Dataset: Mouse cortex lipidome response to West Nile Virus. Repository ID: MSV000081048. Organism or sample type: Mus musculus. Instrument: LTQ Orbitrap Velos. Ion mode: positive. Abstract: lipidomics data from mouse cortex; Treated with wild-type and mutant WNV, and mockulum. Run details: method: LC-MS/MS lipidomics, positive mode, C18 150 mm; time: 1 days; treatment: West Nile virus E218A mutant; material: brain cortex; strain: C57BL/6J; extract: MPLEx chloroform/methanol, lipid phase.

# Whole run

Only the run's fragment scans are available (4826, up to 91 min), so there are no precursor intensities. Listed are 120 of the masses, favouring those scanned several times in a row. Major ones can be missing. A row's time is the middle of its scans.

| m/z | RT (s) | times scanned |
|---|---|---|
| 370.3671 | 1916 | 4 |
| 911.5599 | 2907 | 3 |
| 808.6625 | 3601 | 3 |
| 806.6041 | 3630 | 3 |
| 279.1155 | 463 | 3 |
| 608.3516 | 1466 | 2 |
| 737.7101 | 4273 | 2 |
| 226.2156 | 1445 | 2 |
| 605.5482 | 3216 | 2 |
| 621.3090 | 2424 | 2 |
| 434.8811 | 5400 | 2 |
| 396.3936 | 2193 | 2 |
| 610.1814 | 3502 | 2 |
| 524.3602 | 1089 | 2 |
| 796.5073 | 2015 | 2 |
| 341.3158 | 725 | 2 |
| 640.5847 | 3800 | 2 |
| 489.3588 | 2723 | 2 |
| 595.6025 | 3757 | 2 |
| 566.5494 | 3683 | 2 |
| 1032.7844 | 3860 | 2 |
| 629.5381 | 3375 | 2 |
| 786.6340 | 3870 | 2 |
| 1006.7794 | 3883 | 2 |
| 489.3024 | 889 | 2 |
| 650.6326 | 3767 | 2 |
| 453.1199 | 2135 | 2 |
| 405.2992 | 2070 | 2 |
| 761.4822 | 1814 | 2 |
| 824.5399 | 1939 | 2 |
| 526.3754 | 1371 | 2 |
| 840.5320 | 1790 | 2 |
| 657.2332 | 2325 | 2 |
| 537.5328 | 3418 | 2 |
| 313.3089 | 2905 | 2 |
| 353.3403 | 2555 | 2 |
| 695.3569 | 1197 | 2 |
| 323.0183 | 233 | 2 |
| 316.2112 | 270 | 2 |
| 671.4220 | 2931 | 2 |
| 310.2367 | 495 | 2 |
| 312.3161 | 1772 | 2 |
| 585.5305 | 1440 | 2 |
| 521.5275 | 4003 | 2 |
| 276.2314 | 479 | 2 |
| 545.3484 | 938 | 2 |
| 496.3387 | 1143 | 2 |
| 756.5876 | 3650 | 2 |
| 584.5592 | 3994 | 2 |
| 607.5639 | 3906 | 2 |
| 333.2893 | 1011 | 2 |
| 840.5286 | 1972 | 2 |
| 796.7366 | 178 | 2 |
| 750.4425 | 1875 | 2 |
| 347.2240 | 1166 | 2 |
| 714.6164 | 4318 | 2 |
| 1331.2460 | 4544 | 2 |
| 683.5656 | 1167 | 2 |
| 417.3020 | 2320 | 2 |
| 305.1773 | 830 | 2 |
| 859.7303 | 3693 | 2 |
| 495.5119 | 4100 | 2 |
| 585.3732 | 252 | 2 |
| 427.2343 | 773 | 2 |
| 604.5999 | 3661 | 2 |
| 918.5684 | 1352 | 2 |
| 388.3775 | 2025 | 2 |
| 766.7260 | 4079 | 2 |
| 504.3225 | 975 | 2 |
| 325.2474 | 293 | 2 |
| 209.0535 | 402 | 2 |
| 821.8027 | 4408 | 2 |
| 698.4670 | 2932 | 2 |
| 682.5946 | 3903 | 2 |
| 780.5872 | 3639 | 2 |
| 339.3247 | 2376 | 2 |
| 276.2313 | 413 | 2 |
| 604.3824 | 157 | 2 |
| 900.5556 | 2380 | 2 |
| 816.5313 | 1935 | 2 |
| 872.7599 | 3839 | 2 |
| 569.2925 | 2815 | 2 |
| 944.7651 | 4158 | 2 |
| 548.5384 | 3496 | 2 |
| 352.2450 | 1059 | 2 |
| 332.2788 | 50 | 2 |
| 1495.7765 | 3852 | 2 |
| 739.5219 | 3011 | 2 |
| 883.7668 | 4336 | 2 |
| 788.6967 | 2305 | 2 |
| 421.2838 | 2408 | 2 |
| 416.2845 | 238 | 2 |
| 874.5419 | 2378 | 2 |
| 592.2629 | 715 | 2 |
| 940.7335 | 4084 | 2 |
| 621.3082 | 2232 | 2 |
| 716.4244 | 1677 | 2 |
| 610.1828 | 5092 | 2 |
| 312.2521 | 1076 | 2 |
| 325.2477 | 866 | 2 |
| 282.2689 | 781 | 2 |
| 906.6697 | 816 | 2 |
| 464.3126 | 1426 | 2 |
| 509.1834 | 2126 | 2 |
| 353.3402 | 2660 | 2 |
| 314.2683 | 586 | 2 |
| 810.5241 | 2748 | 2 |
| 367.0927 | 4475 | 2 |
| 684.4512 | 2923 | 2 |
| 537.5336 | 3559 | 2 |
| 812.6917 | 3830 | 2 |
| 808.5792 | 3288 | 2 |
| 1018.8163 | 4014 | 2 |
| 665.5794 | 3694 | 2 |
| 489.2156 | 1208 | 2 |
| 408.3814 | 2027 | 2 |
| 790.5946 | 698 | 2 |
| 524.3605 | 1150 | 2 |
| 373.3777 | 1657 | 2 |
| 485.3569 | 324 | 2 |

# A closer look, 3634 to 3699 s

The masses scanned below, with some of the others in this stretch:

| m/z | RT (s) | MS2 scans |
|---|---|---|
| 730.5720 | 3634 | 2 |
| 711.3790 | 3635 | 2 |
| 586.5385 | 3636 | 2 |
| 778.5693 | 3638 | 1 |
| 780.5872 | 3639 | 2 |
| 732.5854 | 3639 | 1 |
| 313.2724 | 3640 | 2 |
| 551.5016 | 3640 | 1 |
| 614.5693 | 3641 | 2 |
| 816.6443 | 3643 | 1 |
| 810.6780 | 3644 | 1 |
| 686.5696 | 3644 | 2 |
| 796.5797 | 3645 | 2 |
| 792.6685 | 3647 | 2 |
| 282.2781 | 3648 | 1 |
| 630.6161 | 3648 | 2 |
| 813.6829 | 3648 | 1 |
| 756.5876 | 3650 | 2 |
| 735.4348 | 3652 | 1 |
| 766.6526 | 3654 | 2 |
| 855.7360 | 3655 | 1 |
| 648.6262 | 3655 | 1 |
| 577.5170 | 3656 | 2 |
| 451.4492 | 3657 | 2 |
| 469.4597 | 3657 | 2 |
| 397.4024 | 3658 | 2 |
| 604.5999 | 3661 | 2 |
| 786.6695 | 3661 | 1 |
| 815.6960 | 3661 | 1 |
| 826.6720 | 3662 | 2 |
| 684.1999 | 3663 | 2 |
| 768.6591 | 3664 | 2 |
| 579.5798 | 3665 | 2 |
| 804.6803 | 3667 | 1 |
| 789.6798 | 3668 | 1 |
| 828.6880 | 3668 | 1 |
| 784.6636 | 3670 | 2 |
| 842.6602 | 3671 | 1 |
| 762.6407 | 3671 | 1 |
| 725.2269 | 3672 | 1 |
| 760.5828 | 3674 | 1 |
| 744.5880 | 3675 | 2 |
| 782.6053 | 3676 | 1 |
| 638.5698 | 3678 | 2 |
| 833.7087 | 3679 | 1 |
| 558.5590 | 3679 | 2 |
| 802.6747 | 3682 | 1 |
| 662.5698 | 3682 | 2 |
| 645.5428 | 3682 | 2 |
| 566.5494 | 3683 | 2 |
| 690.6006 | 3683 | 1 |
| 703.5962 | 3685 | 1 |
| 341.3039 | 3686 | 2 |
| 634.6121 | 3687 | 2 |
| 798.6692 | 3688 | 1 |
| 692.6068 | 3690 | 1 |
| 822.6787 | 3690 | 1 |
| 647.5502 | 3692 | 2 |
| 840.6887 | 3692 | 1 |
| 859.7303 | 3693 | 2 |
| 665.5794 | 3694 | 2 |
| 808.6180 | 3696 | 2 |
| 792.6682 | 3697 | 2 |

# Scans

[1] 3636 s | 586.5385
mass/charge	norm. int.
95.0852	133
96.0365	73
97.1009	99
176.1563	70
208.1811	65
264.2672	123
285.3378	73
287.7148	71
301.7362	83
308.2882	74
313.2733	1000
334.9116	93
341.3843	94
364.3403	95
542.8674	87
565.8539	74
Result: Ion formula probably C35H72NO5+.
Assigned peaks:
- 313.2733 C19H37O3+
- 264.2672 C18H34N+
- 97.1009 C7H13+
- 95.0852 C7H11+

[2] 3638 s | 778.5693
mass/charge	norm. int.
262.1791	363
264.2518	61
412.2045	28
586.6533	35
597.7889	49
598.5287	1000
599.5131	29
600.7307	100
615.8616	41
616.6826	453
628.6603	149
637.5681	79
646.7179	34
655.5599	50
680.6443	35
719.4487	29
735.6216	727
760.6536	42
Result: Ion formula C43H82NNaO7P+; adduct and structure open. This ion alone may not settle the call.

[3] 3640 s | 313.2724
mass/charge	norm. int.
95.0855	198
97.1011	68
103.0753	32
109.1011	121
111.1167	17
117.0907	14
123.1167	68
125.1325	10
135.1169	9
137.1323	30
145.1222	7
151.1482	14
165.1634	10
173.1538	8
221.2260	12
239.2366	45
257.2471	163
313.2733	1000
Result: Ion formula C19H37O3+; adduct and structure open. Confidence 1.00. Class: Glycerolipids. Possibly formed in the source.
Assigned peaks:
- 313.2733 precursor
- 257.2471 C16H33O2+ (C3H4O lost)
- 239.2366 C16H31O+ (C3H6O2 lost)
- 221.2260 C16H29+ (C3H8O3 lost)
- 165.1634 C12H21+ (C7H16O3 lost)
- 151.1482 C11H19+ (C8H18O3 lost)
- 137.1323 C10H17+ (C9H20O3 lost)
- 135.1169 C10H15+
- 125.1325 C9H17+ (C10H20O3 lost)
- 123.1167 C9H15+ (C10H22O3 lost)
- 117.0907 C6H13O2+ (C13H24O lost)
- 111.1167 C8H15+
- 109.1011 C8H13+
- 103.0753 C5H11O2+
- 97.1011 C7H13+
- 95.0855 C7H11+

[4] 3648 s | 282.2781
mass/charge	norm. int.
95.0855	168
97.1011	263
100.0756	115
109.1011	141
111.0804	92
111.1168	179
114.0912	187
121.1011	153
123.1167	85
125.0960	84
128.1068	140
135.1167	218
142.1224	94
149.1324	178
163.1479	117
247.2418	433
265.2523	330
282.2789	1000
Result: Ion formula C18H36NO+; adduct and structure open. Confidence 1.00. Class: Fatty Acyls.
Assigned peaks:
- 282.2789 precursor
- 265.2523 C18H33O+ (NH3 lost)
- 247.2418 C18H31+ (H2O + NH3 lost)
- 149.1324 C11H17+
- 142.1224 C8H16NO+ (C10H20 lost)
- 135.1167 C10H15+
- 128.1068 C7H14NO+ (C11H22 lost)
- 125.0960 C8H13O+ (C10H23N lost)
- 123.1167 C9H15+ (C9H21NO lost)
- 121.1011 C9H13+
- 114.0912 C6H12NO+ (C12H24 lost)
- 111.1168 C8H15+ (C10H21NO lost)
- 111.0804 C7H11O+ (C11H25N lost)
- 109.1011 C8H13+ (C10H23NO lost)
- 100.0756 C5H10NO+ (C13H26 lost)
- 97.1011 C7H13+ (C11H23NO lost)
- 95.0855 C7H11+ (C11H25NO lost)

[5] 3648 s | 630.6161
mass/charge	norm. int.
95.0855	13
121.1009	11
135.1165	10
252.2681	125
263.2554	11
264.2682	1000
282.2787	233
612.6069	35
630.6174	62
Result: ceramide; Cer 18:1;O2/24:1; C42H81NO3; [M+H-H2O]+.
Assigned peaks:
- 630.6174 precursor
- 282.2787 C18H36NO+
- 264.2682 C18H34N+
- 252.2681 C17H34N+

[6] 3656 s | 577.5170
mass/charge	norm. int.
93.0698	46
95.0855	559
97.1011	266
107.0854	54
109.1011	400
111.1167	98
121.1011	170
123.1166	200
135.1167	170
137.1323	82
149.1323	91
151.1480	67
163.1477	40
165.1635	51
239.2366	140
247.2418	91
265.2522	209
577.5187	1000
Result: Ion formula C37H69O4+; adduct and structure open. Confidence 1.00. Class: Glycerolipids.
Assigned peaks:
- 577.5187 precursor
- 265.2522 C18H33O+
- 247.2418 C18H31+
- 239.2366 C16H31O+
- 165.1635 C12H21+
- 163.1477 C12H19+
- 151.1480 C11H19+
- 149.1323 C11H17+
- 137.1323 C10H17+
- 135.1167 C10H15+
- 123.1166 C9H15+
- 121.1011 C9H13+
- 111.1167 C8H15+
- 109.1011 C8H13+
- 107.0854 C8H11+
- 97.1011 C7H13+
- 95.0855 C7H11+
- 93.0698 C7H9+

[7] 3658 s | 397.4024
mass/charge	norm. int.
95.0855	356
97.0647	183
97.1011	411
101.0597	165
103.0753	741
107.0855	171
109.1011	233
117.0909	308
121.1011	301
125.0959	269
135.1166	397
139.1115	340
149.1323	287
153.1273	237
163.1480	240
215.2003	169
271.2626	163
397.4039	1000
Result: Ion formula probably C26H53O2+. Confidence 0.85. Class: Fatty Acyls.
Assigned peaks:
- 397.4039 precursor
- 271.2626 C17H35O2+ (C9H18 lost)
- 215.2003 C13H27O2+ (C13H26 lost)
- 163.1480 C12H19+
- 153.1273 C10H17O+
- 149.1323 C11H17+
- 139.1115 C9H15O+
- 135.1166 C10H15+
- 125.0959 C8H13O+
- 121.1011 C9H13+
- 117.0909 C6H13O2+
- 109.1011 C8H13+
- 107.0855 C8H11+
- 103.0753 C5H11O2+
- 101.0597 C5H9O2+
- 97.1011 C7H13+
- 97.0647 C6H9O+
- 95.0855 C7H11+

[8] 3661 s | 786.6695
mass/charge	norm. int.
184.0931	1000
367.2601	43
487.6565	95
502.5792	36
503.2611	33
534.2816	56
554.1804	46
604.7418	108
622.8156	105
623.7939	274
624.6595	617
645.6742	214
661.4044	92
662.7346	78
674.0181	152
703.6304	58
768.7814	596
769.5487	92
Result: Ion formula probably C46H90NO8+. The selected precursor is its M+2 isotope peak.

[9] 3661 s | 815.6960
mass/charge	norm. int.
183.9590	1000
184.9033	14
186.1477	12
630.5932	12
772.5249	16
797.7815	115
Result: Ion formula probably C47H96N2O6P+. Much of the strong signal is not assigned to this ion.

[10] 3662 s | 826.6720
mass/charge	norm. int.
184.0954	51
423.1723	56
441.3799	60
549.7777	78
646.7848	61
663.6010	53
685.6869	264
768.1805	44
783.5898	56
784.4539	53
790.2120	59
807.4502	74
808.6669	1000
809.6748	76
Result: Likely the lipid HexCer 42:2;O3 (C48H91NO9, [M+H]+). Confidence 0.71.
Assigned peaks:
- 808.6669 C48H90NO8+ (H2O lost)
- 685.6869 C47H89O2+ (CH3NO7 lost)

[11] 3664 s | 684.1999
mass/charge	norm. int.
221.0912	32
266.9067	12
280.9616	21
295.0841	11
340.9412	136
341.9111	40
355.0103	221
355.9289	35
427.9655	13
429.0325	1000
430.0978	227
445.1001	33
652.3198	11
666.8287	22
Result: Reads as siloxane background ion. A better scan would help confirm this. Confidence 0.93.

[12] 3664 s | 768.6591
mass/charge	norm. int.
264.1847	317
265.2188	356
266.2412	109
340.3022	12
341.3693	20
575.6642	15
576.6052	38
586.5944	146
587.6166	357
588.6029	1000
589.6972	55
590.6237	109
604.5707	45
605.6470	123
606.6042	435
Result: Ion formula probably C46H88NO7+. The selected precursor is its M+2 isotope peak.

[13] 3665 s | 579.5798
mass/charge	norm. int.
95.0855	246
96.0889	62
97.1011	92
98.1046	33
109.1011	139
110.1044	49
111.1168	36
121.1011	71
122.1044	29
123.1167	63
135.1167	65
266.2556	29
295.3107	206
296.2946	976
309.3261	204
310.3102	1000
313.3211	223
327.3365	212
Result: [M+H]+ of C37H74N2O2; a weak lead is N-[2-(heptadecanoylamino)ethyl]octadecanamide, CCCCCCCCCCCCCCCCCC(=O)NCCNC(=O)CCCCCCCCCCCCCCCC or something close to it. Confidence 0.60.
Assigned peaks:
- 327.3365 C20H43N2O+
- 313.3211 C19H41N2O+
- 310.3102 C20H40NO+
- 309.3261 C20H41N2+
- 296.2946 C19H38NO+
- 295.3107 C19H39N2+
- 135.1167 C10H15+
- 123.1167 C9H15+
- 121.1011 C9H13+
- 109.1011 C8H13+
- 97.1011 C7H13+
- 95.0855 C7H11+

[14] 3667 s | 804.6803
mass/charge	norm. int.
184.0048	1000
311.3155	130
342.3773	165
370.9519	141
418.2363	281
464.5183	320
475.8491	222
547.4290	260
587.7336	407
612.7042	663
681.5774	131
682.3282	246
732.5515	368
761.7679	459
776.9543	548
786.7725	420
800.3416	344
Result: Ion formula probably C46H95NO7P+. A better scan would help confirm this.

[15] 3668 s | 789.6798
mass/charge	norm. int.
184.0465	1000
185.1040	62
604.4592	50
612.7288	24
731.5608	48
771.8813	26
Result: Ion formula probably C45H94N2O6P+. A better scan would help confirm this.

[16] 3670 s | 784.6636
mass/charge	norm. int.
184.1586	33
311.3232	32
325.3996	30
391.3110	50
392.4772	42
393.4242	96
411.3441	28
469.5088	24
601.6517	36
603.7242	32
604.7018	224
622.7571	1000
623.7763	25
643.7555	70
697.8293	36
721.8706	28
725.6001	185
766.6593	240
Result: Ion formula probably C46H90NO8+. Much of the strong signal is not assigned to this ion.

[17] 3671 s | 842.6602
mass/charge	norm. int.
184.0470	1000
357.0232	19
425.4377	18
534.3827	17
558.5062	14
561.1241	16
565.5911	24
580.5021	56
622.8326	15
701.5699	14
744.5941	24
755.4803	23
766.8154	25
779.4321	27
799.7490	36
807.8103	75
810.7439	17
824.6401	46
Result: Ion formula C48H93NO8P+; adduct and structure open. A better scan would help confirm this.

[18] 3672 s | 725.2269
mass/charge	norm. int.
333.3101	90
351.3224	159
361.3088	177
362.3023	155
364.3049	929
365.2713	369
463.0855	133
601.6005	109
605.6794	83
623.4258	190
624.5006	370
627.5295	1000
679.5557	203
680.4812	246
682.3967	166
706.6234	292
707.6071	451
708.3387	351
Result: Ion formula probably C33H41O18+. A better scan would help confirm this. Much of the strong signal is not assigned to this ion.

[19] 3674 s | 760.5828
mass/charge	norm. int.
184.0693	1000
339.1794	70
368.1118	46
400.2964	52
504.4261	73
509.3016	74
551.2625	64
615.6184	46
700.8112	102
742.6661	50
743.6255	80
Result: Ion formula C42H83NO8P+; adduct and structure open.

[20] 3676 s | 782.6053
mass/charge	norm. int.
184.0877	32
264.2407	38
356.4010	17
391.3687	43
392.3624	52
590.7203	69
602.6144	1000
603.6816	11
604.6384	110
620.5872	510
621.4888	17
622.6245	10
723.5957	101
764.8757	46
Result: Ion formula probably C45H85NO7P+. A better scan would help confirm this.

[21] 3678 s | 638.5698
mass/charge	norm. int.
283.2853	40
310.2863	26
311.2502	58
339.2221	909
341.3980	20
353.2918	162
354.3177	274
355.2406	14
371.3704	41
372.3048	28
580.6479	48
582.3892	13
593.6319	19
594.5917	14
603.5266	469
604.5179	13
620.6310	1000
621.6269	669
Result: Ion formula probably C39H76NO5+. Much of the strong signal is not assigned to this ion.

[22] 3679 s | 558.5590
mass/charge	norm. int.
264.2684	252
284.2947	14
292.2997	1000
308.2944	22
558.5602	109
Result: Likely formula C38H75NO3 ([M+H-2H2O]+, ion C38H72NO+). Confidence 0.79.
Assigned peaks:
- 558.5602 precursor
- 292.2997 C20H38N+
- 264.2684 C18H34N+

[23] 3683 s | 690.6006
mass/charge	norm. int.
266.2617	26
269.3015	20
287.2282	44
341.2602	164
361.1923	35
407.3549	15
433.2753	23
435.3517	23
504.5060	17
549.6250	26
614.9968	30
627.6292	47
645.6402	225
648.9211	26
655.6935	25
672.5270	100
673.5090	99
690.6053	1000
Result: Ion formula probably C43H80NO5+. A better scan would help confirm this.

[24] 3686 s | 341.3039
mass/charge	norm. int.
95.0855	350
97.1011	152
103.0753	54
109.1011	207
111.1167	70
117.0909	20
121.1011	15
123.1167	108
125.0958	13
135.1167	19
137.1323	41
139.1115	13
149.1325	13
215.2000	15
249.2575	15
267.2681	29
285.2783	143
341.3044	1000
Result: Ion formula C21H41O3+; adduct and structure open. Confidence 0.98. Class: Glycerolipids. A better scan would help confirm this.
Assigned peaks:
- 341.3044 precursor
- 285.2783 C18H37O2+ (C3H4O lost)
- 267.2681 C18H35O+ (C3H6O2 lost)
- 249.2575 C18H33+ (C3H8O3 lost)
- 215.2000 C13H27O2+ (C8H14O lost)
- 137.1323 C10H17+
- 135.1167 C10H15+
- 123.1167 C9H15+
- 121.1011 C9H13+
- 117.0909 C6H13O2+
- 111.1167 C8H15+
- 109.1011 C8H13+
- 103.0753 C5H11O2+
- 97.1011 C7H13+
- 95.0855 C7H11+

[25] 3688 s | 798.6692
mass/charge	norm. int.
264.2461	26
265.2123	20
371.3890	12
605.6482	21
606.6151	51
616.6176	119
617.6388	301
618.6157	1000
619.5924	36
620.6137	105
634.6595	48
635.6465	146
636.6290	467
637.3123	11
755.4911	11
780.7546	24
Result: A weak lead: HexCer 41:2;O2, C47H89NO8, [M+H]+. The selected precursor is its M+2 isotope peak. Confidence 0.62.

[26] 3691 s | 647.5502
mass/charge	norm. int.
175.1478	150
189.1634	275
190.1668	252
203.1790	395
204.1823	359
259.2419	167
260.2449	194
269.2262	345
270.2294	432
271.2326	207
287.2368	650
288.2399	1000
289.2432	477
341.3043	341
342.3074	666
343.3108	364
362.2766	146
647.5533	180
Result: No formula scored well. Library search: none.

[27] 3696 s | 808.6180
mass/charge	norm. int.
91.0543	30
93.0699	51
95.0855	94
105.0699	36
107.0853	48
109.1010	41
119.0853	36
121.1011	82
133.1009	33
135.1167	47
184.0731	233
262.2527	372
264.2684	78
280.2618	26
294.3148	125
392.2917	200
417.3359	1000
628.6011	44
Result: Ion formula C47H87NO7P+; adduct and structure open. Confidence 0.98. Class: Glycerophospholipids.
Assigned peaks:
- 628.6011 C42H78NO2+ (C5H9O5P lost)
- 417.3359 C27H45O3+
- 392.2917 C20H43NO4P+
- 294.3148 C20H40N+
- 264.2684 C18H34N+
- 262.2527 C18H32N+
- 184.0731 C5H15NO4P+
- 135.1167 C10H15+
- 121.1011 C9H13+
- 109.1010 C8H13+
- 107.0853 C8H11+
- 95.0855 C7H11+
- 93.0699 C7H9+

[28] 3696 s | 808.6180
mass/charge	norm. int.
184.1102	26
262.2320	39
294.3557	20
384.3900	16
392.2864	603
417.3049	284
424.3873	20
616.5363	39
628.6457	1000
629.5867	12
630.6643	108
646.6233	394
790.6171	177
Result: Ion formula probably C47H87NO7P+.

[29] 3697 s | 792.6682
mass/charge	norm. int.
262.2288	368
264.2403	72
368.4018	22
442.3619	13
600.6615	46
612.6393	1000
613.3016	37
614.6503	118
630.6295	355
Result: Ion formula C48H90NO7+; adduct and structure open. A better scan would help confirm this.

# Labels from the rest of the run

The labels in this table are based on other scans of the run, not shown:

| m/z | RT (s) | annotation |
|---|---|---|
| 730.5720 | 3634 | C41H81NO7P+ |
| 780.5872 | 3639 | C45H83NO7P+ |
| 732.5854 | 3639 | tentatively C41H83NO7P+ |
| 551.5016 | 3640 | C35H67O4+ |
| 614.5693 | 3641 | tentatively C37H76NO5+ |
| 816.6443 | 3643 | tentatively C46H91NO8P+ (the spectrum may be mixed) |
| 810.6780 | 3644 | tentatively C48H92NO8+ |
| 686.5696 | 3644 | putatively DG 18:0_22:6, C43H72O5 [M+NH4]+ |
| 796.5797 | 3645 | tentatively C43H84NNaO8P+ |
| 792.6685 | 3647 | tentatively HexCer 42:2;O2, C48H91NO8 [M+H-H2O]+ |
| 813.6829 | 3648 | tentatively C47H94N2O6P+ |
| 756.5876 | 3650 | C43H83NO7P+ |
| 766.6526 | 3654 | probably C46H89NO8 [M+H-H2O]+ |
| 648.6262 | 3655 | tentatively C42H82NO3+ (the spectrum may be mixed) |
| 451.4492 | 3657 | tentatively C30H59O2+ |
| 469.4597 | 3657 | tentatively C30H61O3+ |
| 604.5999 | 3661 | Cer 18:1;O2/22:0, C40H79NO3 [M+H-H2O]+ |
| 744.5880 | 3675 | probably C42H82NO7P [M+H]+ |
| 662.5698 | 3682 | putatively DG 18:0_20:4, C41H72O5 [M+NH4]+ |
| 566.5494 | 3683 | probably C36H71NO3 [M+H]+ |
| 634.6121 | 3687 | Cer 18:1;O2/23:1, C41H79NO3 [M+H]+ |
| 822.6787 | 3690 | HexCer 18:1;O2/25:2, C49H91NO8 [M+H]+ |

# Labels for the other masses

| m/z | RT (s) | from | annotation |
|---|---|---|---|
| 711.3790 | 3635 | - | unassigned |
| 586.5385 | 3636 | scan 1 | tentatively C35H72NO5+ |
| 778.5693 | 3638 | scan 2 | probably C43H82NNaO7P+ |
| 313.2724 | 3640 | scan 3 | C19H37O3+ |
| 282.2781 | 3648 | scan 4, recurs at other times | C18H36NO+ (perhaps background, or a peak's tail) |
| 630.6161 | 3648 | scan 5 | Cer 18:1;O2/24:1, C42H81NO3 [M+H-H2O]+ |
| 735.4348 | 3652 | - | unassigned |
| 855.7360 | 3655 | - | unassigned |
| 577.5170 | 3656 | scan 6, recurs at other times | C37H69O4+ (perhaps background, or a peak's tail) |
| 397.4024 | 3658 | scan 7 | tentatively C26H53O2+ |
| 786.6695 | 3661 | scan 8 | perhaps an isotope peak of C46H90NO8+ |
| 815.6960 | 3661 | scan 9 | tentatively C47H96N2O6P+ (the spectrum may be mixed) |
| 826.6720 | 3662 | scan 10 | likely HexCer 42:2;O3, C48H91NO9 [M+H]+ |
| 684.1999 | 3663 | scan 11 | probably a siloxane background ion |
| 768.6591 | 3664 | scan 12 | perhaps an isotope peak of C46H88NO7+ |
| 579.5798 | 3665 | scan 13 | tentatively N-[2-(heptadecanoylamino)ethyl]octadecanamide or an isomer, C37H74N2O2 [M+H]+, usually a lab contaminant |
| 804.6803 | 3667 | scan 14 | tentatively C46H95NO7P+ |
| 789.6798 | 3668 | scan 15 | tentatively C45H94N2O6P+ |
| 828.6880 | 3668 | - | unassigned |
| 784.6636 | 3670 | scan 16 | tentatively C46H90NO8+ (the spectrum may be mixed) |
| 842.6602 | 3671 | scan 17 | probably C48H93NO8P+ |
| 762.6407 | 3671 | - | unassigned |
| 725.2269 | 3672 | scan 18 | tentatively C33H41O18+ (the spectrum may be mixed) |
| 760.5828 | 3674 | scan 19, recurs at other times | probably C42H83NO8P+ (perhaps background, or a peak's tail) |
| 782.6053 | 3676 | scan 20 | tentatively C45H85NO7P+ |
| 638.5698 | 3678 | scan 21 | tentatively C39H76NO5+ (the spectrum may be mixed) |
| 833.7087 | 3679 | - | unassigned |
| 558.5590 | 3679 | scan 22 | probably C38H75NO3 [M+H-2H2O]+ |
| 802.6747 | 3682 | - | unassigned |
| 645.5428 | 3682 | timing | probably [M+H]+ of the molecule that gives 662.5698 (putatively DG 18:0_20:4) |
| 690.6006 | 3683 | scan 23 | tentatively C43H80NO5+ |
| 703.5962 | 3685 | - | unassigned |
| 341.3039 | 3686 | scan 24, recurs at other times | probably C21H41O3+ (perhaps background, or a peak's tail) |
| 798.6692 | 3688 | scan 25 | perhaps an isotope peak of C47H90NO8+ |
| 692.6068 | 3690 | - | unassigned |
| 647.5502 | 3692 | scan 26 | unassigned |
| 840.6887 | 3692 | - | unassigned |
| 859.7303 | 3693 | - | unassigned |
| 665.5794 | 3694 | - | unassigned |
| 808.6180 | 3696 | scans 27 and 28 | C47H87NO7P+ |
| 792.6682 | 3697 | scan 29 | probably C48H90NO7+ |

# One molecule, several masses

- At 3682 s, 2 masses probably come from one molecule, putatively DG 18:0_20:4 (C41H72O5): 662.5698 [M+NH4]+ and 645.5428 [M+H]+.